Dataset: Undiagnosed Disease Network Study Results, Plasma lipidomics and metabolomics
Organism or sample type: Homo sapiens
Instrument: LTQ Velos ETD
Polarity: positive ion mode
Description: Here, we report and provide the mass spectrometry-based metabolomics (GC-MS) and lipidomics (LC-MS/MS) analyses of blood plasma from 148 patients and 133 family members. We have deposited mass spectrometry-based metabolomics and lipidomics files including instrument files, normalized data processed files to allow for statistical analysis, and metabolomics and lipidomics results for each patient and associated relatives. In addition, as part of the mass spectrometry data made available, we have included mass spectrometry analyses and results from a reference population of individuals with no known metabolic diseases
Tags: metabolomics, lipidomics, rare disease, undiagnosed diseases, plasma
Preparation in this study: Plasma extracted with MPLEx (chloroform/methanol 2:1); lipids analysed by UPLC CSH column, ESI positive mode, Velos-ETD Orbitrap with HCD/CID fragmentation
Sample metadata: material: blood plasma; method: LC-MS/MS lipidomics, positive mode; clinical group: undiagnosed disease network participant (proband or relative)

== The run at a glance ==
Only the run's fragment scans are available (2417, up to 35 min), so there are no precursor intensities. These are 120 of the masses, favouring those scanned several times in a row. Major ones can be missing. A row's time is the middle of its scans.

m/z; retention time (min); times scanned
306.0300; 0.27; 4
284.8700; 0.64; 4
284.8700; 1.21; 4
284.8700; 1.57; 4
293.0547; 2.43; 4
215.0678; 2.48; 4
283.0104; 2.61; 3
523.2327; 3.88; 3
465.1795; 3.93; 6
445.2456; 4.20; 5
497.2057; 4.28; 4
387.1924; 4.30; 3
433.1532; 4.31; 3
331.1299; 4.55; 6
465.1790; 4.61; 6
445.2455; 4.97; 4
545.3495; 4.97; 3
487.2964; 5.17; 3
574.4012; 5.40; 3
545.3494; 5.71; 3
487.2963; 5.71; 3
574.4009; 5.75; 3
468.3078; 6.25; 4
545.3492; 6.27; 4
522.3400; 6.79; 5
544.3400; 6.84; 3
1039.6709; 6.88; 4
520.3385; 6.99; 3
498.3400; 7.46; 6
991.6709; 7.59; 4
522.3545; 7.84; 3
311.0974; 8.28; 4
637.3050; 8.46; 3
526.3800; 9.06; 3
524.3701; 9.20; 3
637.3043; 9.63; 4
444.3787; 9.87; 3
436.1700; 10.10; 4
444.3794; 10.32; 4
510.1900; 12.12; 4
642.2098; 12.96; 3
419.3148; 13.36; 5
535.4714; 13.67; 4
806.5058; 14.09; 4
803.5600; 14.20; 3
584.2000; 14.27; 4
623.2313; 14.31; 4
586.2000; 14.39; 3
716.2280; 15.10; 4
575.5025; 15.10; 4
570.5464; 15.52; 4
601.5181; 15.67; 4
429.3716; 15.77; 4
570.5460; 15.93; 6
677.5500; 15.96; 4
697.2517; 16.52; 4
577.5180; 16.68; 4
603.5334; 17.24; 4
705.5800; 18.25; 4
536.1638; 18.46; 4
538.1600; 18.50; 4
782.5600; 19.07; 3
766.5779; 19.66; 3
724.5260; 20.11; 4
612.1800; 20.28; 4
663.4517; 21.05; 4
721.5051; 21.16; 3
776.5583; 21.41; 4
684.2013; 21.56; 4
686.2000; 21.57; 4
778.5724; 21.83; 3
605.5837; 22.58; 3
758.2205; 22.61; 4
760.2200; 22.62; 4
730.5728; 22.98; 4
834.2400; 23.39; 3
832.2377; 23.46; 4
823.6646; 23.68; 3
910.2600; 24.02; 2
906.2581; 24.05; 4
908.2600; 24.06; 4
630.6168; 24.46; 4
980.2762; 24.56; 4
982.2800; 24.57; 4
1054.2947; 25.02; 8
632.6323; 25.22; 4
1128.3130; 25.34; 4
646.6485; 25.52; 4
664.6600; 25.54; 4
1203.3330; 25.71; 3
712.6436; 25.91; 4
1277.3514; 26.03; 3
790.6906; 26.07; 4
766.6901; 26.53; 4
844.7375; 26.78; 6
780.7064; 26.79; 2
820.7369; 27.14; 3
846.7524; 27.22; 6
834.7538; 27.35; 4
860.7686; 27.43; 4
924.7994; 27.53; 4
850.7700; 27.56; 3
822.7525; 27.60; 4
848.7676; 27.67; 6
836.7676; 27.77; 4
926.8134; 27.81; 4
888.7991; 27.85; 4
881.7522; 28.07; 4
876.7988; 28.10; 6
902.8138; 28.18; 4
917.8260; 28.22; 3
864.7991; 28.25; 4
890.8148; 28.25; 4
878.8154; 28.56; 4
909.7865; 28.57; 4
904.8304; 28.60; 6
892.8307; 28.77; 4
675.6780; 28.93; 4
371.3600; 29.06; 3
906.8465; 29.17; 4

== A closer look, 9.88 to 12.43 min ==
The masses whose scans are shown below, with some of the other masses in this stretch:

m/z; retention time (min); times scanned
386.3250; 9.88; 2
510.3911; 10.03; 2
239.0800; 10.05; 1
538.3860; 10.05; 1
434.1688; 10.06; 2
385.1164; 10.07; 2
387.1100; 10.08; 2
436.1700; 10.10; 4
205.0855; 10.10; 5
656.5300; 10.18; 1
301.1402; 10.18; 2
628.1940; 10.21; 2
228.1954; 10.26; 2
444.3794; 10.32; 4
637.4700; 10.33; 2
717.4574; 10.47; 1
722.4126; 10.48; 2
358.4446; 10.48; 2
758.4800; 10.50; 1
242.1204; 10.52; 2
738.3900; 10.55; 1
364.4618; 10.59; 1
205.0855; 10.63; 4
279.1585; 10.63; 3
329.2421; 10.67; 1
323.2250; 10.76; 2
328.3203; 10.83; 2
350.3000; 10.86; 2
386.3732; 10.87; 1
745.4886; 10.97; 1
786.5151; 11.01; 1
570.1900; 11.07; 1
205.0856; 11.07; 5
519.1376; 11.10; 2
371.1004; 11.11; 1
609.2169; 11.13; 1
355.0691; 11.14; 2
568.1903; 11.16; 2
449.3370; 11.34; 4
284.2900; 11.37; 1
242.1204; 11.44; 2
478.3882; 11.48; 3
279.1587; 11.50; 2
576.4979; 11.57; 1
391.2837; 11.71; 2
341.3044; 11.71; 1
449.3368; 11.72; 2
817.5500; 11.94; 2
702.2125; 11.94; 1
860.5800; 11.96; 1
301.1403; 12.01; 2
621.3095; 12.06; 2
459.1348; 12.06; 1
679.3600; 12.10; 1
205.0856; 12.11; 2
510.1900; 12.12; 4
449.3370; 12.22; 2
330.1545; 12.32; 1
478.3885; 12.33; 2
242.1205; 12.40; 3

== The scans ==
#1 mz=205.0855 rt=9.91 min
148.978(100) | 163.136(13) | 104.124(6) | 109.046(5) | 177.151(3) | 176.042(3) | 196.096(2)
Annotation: Best ion formula, uncertain: C12H13O3+. Some main peaks are unassigned, so the spectrum may be mixed.

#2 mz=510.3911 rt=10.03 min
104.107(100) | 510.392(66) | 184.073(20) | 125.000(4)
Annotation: Probably LPC O-18:0, C26H56NO6P, as [M+H]+. Confidence 0.75.
Peak assignments:
- 104.107 = C5H14NO+
- 184.073 = C5H15NO4P+
- 510.392 = precursor

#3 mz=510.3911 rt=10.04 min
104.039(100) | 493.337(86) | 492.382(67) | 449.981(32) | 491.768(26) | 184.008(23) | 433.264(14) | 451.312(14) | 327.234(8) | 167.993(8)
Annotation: Best ion formula, uncertain: C26H57NO6P+.

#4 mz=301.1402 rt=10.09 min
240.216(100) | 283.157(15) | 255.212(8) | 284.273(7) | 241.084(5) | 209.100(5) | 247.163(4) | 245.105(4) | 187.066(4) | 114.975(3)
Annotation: Ion formula C16H22NaO4+; adduct and structure open. This ion alone may not settle the call.

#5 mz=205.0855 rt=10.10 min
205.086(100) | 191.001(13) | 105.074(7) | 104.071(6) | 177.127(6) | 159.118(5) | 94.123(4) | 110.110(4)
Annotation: Best ion formula, uncertain: C12H13O3+. A better scan would help confirm this.

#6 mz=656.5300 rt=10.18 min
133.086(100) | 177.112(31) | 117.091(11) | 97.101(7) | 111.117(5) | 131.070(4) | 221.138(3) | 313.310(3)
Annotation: Tentatively CCCCCCCCCCCCCCCCOCCOCCOCCOCCOCCOCCOCCOCCOCCO or a related isomer (C34H70O10, [M+NH4]+). Confidence 0.63. Class: Organooxygen compounds.
Peak assignments:
- 97.101 = C7H13+
- 111.117 = C8H15+
- 117.091 = C6H13O2+
- 131.070 = C6H11O3+

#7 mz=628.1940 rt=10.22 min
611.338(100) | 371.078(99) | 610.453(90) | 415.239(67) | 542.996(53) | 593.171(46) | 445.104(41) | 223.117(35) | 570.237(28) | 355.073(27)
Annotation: Reads as siloxane background ion. A better scan would help confirm this. Confidence 0.93.

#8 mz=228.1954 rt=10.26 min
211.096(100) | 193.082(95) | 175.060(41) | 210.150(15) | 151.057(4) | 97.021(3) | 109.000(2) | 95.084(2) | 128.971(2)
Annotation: Best ion formula, uncertain: C13H26NO2+. A better scan would help confirm this. Some main peaks are unassigned, so the spectrum may be mixed.

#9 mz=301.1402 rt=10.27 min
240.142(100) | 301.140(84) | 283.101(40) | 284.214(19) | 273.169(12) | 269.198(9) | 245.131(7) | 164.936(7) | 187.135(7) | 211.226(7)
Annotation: Ion formula C16H22NaO4+; adduct and structure open. This ion alone may not settle the call.

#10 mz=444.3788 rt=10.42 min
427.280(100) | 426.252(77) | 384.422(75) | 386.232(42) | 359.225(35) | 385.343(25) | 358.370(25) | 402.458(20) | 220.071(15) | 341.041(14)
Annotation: Reads as siloxane background ion. A better scan would help confirm this. Confidence 0.93.

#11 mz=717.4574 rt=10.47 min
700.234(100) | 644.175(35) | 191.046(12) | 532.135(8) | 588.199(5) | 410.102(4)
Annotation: Best ion formula, uncertain: C42H61N4O6+. A better scan would help confirm this. Some main peaks are unassigned, so the spectrum may be mixed.

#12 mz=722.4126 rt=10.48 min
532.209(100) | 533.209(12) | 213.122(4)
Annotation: Best ion formula, uncertain: C42H57N3NaO6+. A better scan would help confirm this. Some main peaks are unassigned, so the spectrum may be mixed.

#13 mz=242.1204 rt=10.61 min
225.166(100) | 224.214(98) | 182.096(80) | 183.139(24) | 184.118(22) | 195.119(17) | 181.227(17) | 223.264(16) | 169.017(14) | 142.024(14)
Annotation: Best ion formula, uncertain: C12H20NO2S+. A better scan would help confirm this. Some main peaks are unassigned, so the spectrum may be mixed.

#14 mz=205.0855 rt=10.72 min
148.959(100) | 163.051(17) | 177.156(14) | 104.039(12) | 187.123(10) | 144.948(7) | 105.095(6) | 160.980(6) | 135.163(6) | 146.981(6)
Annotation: Best ion formula, uncertain: C12H13O3+. A better scan would help confirm this. Some main peaks are unassigned, so the spectrum may be mixed.

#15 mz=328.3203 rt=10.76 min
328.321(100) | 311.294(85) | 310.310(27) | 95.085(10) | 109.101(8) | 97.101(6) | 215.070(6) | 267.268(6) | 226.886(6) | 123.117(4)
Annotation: Likely NAE 18:0, CCCCCCCCCCCCCCCCCC(=O)NCCO or a close isomer (C20H41NO2, [M+H]+). Confidence 0.70. Class: Organonitrogen compounds.
Peak assignments:
- 95.085 = C7H11+
- 97.101 = C7H13+
- 109.101 = C8H13+
- 123.117 = C9H15+
- 267.268 = C18H35O+ loss of C2H7NO
- 310.310 = C20H40NO+ loss of H2O
- 311.294 = C20H39O2+ loss of NH3
- 328.321 = precursor

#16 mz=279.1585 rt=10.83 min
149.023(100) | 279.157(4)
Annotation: C16H23O4+; most likely C16H22O4 as [M+H]+. No structure assigned. Confidence 0.87. Class: Benzene and substituted derivatives.
Peak assignments:
- 149.023 = C8H5O3+ loss of C8H18O
- 279.157 = precursor
Ranked candidates for C16H22O4 [M+H]+:
- Dibutyl phthalate, CCCCOC(=O)c1ccccc1C(=O)OCCCC 0.32
- Octyl hydrogen phthalate, CCCCCCCCOC(=O)c1ccccc1C(=O)O 0.06
- Diisobutyl phthalate, CC(C)COC(=O)c1ccccc1C(=O)OCC(C)C 0.04
- not listed 0.58

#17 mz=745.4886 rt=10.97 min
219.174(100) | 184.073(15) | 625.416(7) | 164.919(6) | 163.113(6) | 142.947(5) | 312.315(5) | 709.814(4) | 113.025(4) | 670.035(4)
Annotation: Best ion formula, uncertain: C44H65N4O6+. This ion alone may not settle the call. Confidence 0.68.
Peak assignments:
- 219.174 = C15H23O+

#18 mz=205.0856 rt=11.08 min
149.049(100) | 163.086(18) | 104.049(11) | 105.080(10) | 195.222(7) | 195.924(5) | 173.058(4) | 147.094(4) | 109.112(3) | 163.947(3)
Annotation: Reads as siloxane background ion. A better scan would help confirm this. Confidence 0.93.

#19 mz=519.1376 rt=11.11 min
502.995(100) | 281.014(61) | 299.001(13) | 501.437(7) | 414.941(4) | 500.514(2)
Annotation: Reads as siloxane background ion. A better scan would help confirm this. Confidence 0.93.

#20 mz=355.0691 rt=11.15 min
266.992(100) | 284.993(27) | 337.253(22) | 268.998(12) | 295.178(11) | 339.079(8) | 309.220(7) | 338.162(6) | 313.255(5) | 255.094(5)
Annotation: Reads as siloxane background ion. A better scan would help confirm this. Confidence 0.93.

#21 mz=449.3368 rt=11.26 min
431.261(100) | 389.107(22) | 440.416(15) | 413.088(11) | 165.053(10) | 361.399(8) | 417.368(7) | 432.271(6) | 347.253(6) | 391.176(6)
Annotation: Best ion formula, uncertain: C26H45N2O4+. A better scan would help confirm this. Some main peaks are unassigned, so the spectrum may be mixed.

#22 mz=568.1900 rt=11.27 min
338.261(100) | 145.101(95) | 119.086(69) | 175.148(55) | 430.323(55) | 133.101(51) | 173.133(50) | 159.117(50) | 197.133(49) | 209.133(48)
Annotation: Reads as siloxane background ion. A better scan would help confirm this. Confidence 0.93.

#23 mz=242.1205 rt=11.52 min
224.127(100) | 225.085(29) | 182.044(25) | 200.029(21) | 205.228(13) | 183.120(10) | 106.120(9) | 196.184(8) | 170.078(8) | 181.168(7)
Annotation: Best ion formula, uncertain: C12H20NO2S+. A better scan would help confirm this. Some main peaks are unassigned, so the spectrum may be mixed.

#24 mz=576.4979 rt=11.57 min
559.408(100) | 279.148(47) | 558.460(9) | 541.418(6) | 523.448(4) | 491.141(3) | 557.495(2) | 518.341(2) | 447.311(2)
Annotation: Best ion formula, uncertain: C36H66NO4+. A better scan would help confirm this. Some main peaks are unassigned, so the spectrum may be mixed.

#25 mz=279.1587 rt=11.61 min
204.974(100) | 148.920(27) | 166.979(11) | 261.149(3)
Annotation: Ion formula C16H23O4+; adduct and structure open. A better scan would help confirm this. Some main peaks are unassigned, so the spectrum may be mixed.

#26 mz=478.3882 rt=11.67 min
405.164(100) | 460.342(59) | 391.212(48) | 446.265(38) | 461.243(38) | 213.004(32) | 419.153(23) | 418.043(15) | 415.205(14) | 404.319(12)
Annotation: Best ion formula, uncertain: C29H52NO4+. A better scan would help confirm this. Some main peaks are unassigned, so the spectrum may be mixed.

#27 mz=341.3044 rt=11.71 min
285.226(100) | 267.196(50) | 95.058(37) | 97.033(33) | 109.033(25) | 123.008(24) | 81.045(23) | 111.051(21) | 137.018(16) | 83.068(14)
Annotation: Ion formula C21H41O3+; adduct and structure open. A better scan would help confirm this. Some main peaks are unassigned, so the spectrum may be mixed.

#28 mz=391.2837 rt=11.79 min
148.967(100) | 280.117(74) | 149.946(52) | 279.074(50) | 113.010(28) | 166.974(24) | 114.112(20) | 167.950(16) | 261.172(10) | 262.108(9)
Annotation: Best ion formula, uncertain: C24H39O4+. A better scan would help confirm this. Some main peaks are unassigned, so the spectrum may be mixed.

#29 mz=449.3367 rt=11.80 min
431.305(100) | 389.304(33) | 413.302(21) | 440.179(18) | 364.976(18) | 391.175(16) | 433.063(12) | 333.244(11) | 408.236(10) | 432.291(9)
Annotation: Best ion formula, uncertain: C26H45N2O4+. A better scan would help confirm this.

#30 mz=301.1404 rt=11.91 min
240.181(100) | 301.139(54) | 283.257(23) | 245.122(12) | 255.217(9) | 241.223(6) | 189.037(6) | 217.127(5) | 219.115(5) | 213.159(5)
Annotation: Best ion formula, uncertain: C16H22NaO4+. A better scan would help confirm this.

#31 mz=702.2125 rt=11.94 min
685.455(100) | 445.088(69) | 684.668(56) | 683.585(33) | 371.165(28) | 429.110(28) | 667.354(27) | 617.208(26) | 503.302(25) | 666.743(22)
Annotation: Reads as siloxane background ion. A better scan would help confirm this. Confidence 0.93.

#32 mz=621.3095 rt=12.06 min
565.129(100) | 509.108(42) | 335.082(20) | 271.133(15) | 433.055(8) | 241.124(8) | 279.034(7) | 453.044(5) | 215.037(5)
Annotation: Ion formula C33H51O7P2+; adduct and structure open. A better scan would help confirm this. Some main peaks are unassigned, so the spectrum may be mixed.

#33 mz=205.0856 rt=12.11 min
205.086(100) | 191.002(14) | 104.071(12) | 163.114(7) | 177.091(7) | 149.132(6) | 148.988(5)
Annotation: Best ion formula, uncertain: C12H13O3+. A better scan would help confirm this.

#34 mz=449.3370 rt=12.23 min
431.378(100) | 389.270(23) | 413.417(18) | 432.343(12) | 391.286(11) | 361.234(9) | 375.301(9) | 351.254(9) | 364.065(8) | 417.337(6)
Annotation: Best ion formula, uncertain: C26H45N2O4+. A better scan would help confirm this. Some main peaks are unassigned, so the spectrum may be mixed.

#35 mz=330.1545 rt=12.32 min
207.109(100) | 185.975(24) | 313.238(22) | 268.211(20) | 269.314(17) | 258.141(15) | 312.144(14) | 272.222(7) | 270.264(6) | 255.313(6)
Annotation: Neutral losses: H2O to 312.144. Candidate ion formulas, none certain: C15H24NO7+ 0.12.

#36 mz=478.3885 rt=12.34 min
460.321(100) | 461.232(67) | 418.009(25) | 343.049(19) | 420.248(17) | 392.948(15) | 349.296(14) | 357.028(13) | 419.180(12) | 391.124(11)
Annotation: Best ion formula, uncertain: C29H52NO4+. A better scan would help confirm this. Some main peaks are unassigned, so the spectrum may be mixed.

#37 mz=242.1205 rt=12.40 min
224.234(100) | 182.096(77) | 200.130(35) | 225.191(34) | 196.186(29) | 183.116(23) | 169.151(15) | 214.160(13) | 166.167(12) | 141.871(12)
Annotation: Best ion formula, uncertain: C12H20NO2S+. A better scan would help confirm this. Some main peaks are unassigned, so the spectrum may be mixed.

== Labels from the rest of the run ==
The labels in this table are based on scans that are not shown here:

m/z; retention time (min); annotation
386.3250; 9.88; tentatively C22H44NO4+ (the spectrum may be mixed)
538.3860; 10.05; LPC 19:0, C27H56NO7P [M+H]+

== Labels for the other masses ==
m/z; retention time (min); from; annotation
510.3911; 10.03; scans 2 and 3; likely LPC O-18:0, C26H56NO6P [M+H]+
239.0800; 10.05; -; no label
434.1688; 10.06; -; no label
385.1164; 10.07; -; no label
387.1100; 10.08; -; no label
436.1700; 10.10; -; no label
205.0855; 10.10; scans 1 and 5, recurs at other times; tentatively C12H13O3+ (the spectrum may be mixed) (perhaps background, or a peak's tail)
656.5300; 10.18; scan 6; tentatively CCCCCCCCCCCCCCCCOCCOCCOCCOCCOCCOCCOCCOCCOCCO or an isomer, C34H70O10 [M+NH4]+, usually a lab contaminant
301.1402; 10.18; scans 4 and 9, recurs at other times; probably C16H22NaO4+ (perhaps background, or a peak's tail)
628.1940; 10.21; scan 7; probably a siloxane background ion
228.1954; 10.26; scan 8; tentatively C13H26NO2+ (the spectrum may be mixed)
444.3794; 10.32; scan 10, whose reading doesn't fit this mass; no label
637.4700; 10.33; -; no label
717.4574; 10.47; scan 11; tentatively C42H61N4O6+ (the spectrum may be mixed)
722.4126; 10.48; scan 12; tentatively C42H57N3NaO6+ (the spectrum may be mixed)
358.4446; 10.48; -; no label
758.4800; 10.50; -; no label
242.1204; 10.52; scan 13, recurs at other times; tentatively C12H20NO2S+ (the spectrum may be mixed) (perhaps background, or a peak's tail)
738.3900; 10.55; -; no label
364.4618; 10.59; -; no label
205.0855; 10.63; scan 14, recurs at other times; tentatively C12H13O3+ (the spectrum may be mixed) (perhaps background, or a peak's tail)
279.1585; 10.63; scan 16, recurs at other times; probably C16H22O4 [M+H]+ (perhaps background, or a peak's tail)
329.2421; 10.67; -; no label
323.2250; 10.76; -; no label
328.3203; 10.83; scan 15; likely NAE 18:0 or an isomer, C20H41NO2 [M+H]+
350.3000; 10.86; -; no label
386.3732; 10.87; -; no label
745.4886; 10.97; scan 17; tentatively C44H65N4O6+
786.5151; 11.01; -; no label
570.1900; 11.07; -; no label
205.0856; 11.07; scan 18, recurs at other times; probably a siloxane background ion (perhaps background, or a peak's tail)
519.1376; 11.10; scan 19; probably a siloxane background ion
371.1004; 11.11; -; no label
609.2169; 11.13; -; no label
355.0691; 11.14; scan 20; probably a siloxane background ion
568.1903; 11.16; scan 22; probably a siloxane background ion
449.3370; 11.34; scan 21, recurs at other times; tentatively C26H45N2O4+ (the spectrum may be mixed) (perhaps background, or a peak's tail)
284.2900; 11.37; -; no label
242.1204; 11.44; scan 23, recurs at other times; tentatively C12H20NO2S+ (the spectrum may be mixed) (perhaps background, or a peak's tail)
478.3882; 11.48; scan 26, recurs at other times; tentatively C29H52NO4+ (the spectrum may be mixed) (perhaps background, or a peak's tail)
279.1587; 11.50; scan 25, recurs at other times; probably C16H23O4+ (the spectrum may be mixed) (perhaps background, or a peak's tail)
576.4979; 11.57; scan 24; tentatively C36H66NO4+ (the spectrum may be mixed)
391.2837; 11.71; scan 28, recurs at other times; tentatively C24H39O4+ (the spectrum may be mixed) (perhaps background, or a peak's tail)
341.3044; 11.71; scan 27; probably C21H41O3+ (the spectrum may be mixed)
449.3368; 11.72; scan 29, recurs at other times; tentatively C26H45N2O4+ (perhaps background, or a peak's tail)
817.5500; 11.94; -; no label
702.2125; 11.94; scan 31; probably a siloxane background ion
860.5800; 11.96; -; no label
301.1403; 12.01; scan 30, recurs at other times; tentatively C16H22NaO4+ (perhaps background, or a peak's tail)
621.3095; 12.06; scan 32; probably C33H51O7P2+ (the spectrum may be mixed)
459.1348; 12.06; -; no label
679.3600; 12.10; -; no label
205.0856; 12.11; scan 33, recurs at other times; tentatively C12H13O3+ (perhaps background, or a peak's tail)
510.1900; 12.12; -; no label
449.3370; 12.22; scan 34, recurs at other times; tentatively C26H45N2O4+ (the spectrum may be mixed) (perhaps background, or a peak's tail)
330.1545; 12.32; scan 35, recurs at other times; no label (perhaps background, or a peak's tail)
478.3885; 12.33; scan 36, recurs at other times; tentatively C29H52NO4+ (the spectrum may be mixed) (perhaps background, or a peak's tail)
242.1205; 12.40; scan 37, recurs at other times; tentatively C12H20NO2S+ (the spectrum may be mixed) (perhaps background, or a peak's tail)